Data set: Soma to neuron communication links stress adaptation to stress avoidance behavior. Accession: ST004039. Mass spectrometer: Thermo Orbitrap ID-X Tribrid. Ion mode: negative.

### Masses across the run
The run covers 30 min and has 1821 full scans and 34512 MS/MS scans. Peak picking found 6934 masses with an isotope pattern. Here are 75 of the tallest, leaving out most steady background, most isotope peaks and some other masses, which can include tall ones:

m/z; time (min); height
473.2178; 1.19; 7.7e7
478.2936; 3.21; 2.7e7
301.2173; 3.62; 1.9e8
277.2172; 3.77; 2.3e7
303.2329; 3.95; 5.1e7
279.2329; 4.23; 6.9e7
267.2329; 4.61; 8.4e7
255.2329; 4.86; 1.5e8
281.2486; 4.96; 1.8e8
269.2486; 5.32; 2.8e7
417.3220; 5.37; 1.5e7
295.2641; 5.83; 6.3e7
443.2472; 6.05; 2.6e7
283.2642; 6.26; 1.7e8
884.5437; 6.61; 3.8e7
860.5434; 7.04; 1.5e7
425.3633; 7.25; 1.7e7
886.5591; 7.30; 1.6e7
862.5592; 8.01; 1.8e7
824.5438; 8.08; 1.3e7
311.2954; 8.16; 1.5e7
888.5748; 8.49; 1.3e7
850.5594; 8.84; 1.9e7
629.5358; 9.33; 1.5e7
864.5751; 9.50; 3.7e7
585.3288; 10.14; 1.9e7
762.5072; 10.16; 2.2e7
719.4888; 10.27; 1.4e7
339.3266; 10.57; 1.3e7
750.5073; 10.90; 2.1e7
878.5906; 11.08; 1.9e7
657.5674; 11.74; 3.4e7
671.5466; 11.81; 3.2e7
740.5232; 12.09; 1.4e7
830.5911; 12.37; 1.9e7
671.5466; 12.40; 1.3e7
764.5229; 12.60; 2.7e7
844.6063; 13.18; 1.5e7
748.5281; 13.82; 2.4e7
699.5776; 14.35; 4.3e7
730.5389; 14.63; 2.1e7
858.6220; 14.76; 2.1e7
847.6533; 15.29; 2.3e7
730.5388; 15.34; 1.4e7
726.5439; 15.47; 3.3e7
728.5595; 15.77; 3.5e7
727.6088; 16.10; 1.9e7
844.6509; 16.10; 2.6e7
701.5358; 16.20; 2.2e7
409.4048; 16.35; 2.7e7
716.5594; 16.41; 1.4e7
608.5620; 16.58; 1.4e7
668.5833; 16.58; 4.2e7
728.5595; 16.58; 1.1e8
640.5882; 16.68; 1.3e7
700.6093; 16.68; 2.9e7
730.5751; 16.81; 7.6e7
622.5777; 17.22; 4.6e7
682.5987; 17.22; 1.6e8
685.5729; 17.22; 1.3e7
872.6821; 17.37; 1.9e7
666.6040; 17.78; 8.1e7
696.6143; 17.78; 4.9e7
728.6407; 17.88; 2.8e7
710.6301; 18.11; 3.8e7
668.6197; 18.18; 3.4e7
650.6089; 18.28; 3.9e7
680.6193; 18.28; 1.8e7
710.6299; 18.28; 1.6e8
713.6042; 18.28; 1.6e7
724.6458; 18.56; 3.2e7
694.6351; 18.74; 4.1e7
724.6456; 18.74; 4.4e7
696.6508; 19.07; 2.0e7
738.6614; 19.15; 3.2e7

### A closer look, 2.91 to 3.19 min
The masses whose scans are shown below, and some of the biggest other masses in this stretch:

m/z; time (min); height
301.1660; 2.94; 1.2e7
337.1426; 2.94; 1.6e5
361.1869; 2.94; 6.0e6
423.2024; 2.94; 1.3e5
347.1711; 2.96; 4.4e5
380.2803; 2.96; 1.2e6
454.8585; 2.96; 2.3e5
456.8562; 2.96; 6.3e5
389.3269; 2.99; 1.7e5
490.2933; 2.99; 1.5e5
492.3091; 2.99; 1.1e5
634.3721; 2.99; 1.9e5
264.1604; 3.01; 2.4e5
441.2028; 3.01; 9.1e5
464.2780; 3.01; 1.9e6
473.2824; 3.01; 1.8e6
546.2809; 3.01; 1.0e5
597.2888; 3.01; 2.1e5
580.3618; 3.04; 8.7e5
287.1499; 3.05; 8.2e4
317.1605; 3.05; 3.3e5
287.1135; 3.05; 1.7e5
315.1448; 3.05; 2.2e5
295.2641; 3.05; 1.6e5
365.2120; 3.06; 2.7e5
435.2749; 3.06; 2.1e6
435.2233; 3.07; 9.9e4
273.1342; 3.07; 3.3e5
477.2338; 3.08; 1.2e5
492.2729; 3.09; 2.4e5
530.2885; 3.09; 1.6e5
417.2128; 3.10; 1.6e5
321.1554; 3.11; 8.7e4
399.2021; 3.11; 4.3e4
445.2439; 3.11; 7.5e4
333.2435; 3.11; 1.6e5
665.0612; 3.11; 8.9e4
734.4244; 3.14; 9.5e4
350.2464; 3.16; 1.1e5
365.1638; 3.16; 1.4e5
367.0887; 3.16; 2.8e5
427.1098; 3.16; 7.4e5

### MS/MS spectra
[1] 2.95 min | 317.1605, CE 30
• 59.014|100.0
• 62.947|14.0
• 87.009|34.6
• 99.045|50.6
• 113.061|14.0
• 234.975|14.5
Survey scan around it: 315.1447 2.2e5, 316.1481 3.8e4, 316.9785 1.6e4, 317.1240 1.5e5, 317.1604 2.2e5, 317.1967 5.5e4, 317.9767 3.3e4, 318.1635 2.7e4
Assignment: Tentative composition C15H25O7-. (p = 0.84) The spectrum may be mixed.
Annotated peaks: m/z 59.014 C2H3O2- | m/z 87.009 C3H3O3- | m/z 99.045 C5H7O2- | m/z 113.061 C6H9O2-

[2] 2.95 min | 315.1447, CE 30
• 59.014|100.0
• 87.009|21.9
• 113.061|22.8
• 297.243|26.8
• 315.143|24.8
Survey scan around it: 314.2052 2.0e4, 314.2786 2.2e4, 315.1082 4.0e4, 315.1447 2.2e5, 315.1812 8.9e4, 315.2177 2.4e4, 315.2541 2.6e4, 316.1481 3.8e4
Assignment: Ion formula C15H23O7-; adduct and structure open. A better scan would help confirm this. (p = 0.91).
Annotated peaks: m/z 59.014 C2H3O2- | m/z 87.009 C3H3O3- | m/z 113.061 C6H9O2- | m/z 315.143 precursor

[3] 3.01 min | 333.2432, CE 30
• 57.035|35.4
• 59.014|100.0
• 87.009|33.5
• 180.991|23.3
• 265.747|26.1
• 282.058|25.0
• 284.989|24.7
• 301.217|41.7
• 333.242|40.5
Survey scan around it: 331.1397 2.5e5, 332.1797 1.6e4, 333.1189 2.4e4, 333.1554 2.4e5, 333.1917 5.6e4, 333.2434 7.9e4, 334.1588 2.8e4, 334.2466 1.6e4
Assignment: Ion formula C21H33O3-; adduct and structure open. (p = 0.99).
Annotated peaks: m/z 57.035 C3H5O- | m/z 59.014 C2H3O2- | m/z 87.009 C3H3O3- | m/z 301.217 C20H29O2- | m/z 333.242 precursor

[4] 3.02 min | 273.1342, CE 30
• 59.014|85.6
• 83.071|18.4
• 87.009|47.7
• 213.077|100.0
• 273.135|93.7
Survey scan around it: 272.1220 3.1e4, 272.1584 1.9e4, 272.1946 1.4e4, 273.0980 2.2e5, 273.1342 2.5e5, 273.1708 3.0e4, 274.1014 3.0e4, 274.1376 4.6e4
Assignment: Ion formula C13H21O6-; adduct and structure open. (p = 0.99).
Annotated peaks: m/z 59.014 C2H3O2- | m/z 87.009 C3H3O3- | m/z 213.077 C10H13O5- | m/z 273.135 precursor

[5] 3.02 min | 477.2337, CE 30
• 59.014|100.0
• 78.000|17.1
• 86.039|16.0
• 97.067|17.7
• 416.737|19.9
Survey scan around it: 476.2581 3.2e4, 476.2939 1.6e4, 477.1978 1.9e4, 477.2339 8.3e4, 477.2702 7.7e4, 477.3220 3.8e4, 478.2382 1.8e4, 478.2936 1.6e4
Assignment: Ion formula C22H37O11-; adduct and structure open. (p = 0.92).
Annotated peaks: m/z 59.014 C2H3O2- | m/z 97.067 C6H9O-

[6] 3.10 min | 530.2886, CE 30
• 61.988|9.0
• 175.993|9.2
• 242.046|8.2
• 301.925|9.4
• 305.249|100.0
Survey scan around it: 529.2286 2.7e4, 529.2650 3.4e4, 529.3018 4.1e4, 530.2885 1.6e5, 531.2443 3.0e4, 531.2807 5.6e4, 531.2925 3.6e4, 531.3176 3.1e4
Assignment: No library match. Ranked ion formulas (unconfirmed): C25H44N3O7S-, score 0.08.

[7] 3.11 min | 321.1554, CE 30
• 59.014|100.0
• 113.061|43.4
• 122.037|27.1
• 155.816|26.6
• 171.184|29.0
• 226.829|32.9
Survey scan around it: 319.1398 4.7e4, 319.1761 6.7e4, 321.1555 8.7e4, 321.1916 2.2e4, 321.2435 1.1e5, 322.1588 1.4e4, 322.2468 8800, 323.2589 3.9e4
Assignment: Ion formula C14H25O8-; adduct and structure open. A better scan would help confirm this. (p = 0.97) The spectrum may be mixed.
Annotated peaks: m/z 59.014 C2H3O2- | m/z 113.061 C6H9O2- | m/z 122.037 C7H6O2-•

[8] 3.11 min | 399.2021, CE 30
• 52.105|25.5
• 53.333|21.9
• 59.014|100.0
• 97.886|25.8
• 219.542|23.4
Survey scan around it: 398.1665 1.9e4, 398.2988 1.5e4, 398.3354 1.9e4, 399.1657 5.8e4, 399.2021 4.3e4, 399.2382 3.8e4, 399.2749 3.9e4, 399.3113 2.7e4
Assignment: Ion formula C20H31O8-; adduct and structure open. A better scan would help confirm this. (p = 0.90) The spectrum may be mixed.
Annotated peaks: m/z 59.014 C2H3O2-

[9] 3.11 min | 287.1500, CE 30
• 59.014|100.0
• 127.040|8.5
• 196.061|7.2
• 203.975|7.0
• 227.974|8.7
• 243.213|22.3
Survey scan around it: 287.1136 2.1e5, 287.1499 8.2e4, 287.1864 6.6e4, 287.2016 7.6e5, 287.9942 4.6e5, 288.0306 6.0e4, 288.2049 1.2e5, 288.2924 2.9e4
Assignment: Tentative composition C14H23O6-. (p = 0.57) The spectrum may be mixed.
Annotated peaks: m/z 59.014 C2H3O2- | m/z 127.040 C6H7O3-

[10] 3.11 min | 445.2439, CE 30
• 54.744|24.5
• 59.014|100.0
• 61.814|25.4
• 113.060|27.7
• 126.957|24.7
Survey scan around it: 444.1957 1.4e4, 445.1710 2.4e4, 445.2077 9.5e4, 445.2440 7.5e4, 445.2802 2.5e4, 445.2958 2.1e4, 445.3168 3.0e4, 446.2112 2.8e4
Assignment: Tentative composition C22H37O9-. (p = 0.56) The spectrum may be mixed.
Annotated peaks: m/z 59.014 C2H3O2- | m/z 113.060 C6H9O2-

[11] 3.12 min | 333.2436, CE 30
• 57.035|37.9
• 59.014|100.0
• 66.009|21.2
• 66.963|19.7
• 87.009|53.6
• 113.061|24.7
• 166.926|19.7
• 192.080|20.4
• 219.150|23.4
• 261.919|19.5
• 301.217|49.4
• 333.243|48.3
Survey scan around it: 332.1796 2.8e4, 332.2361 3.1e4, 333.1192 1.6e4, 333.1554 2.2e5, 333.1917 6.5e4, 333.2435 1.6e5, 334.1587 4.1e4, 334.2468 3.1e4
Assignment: Ion formula C21H33O3-; adduct and structure open. (p = 0.99).
Annotated peaks: m/z 57.035 C3H5O- | m/z 59.014 C2H3O2- | m/z 87.009 C3H3O3- | m/z 113.061 C6H9O2- | m/z 192.080 C11H12O3-• | m/z 301.217 C20H29O2- | m/z 333.243 precursor

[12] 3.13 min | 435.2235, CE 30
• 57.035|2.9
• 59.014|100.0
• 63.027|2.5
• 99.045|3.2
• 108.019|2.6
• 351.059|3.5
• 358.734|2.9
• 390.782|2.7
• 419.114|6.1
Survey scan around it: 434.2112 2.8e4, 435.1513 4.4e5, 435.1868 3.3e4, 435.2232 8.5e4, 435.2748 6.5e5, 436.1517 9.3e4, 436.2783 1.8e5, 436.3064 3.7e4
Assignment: Tentative composition C20H35O10-. A better scan would help confirm this. (p = 0.82) The spectrum may be mixed.
Annotated peaks: m/z 59.014 C2H3O2-

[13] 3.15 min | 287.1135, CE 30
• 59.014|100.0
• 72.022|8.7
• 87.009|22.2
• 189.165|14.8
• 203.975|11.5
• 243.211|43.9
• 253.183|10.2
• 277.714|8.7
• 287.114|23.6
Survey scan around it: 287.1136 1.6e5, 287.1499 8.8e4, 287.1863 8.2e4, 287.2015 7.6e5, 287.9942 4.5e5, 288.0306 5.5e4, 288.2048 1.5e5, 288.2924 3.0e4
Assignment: Tentative composition C13H19O7-. (p = 0.76) The spectrum may be mixed.
Annotated peaks: m/z 59.014 C2H3O2- | m/z 87.009 C3H3O3- | m/z 287.114 precursor

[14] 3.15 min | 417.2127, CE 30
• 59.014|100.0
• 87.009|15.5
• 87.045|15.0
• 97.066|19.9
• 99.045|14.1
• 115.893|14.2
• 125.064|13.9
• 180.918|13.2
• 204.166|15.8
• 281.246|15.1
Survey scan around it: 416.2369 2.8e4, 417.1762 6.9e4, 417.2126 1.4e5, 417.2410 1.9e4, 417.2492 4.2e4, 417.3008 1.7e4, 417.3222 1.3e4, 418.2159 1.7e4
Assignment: Ion formula C20H33O9-; adduct and structure open. A better scan would help confirm this. (p = 0.95) The spectrum may be mixed.
Annotated peaks: m/z 59.014 C2H3O2- | m/z 87.009 C3H3O3- | m/z 87.045 C4H7O2- | m/z 97.066 C6H9O- | m/z 99.045 C5H7O2-

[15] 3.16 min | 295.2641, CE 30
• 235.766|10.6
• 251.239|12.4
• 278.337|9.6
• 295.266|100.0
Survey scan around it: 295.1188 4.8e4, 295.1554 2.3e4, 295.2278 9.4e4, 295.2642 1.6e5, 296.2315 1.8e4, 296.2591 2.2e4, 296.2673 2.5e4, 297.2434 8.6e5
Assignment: Tentative composition C19H35O2-. May be an in-source fragment. The spectrum may be mixed.

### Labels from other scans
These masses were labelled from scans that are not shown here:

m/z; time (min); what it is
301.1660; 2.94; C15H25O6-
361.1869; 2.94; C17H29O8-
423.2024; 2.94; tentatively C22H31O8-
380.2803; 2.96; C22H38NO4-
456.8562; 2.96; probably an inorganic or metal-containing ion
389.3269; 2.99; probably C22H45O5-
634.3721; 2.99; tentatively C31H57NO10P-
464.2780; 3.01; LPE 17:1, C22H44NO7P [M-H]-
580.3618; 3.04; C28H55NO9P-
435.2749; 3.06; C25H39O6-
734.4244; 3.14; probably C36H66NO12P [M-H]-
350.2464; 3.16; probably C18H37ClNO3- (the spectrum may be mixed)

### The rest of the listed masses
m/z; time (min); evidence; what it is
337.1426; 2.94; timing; probably [M+Cl]- of the molecule that gives 301.1660 (C15H26O6)
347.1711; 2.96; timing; probably [M+HCOO]- of the molecule that gives 301.1660 (C15H26O6)
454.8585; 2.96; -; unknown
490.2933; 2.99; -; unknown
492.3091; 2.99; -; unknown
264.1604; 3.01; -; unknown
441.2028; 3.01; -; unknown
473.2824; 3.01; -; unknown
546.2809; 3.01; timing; probably [M-H+CH3COONa]- of the molecule that gives 464.2780 (LPE 17:1)
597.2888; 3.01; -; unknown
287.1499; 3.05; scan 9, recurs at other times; tentatively C14H23O6- (the spectrum may be mixed) (perhaps background, or a peak's tail)
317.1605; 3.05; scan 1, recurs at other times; tentatively C15H25O7- (the spectrum may be mixed) (perhaps background, or a peak's tail)
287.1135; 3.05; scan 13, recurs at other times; tentatively C13H19O7- (the spectrum may be mixed) (perhaps background, or a peak's tail)
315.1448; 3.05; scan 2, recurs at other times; probably C15H23O7- (perhaps background, or a peak's tail)
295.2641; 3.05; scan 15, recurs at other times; tentatively C19H35O2- (the spectrum may be mixed) (perhaps background, or a peak's tail)
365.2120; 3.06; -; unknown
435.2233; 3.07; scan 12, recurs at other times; tentatively C20H35O10- (the spectrum may be mixed) (perhaps background, or a peak's tail)
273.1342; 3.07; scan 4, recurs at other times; C13H21O6- (perhaps background, or a peak's tail)
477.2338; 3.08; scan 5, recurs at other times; C22H37O11- (perhaps background, or a peak's tail)
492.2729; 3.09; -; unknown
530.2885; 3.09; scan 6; unknown
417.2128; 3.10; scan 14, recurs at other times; probably C20H33O9- (the spectrum may be mixed) (perhaps background, or a peak's tail)
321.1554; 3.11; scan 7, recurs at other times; probably C14H25O8- (the spectrum may be mixed) (perhaps background, or a peak's tail)
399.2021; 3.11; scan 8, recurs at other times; probably C20H31O8- (the spectrum may be mixed) (perhaps background, or a peak's tail)
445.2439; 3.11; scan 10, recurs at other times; tentatively C22H37O9- (the spectrum may be mixed) (perhaps background, or a peak's tail)
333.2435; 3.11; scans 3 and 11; C21H33O3-
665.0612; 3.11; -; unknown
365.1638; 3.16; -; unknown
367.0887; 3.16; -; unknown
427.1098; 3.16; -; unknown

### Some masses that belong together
- At 2.94 min, 3 masses probably come from one molecule, C15H26O6: 301.1660 [M-H]-, 347.1711 [M+HCOO]- and 337.1426 [M+Cl]-.
- At 3.01 min, 2 masses probably come from one molecule, LPE 17:1 (C22H44NO7P): 464.2780 [M-H]- and 546.2809 [M-H+CH3COONa]-.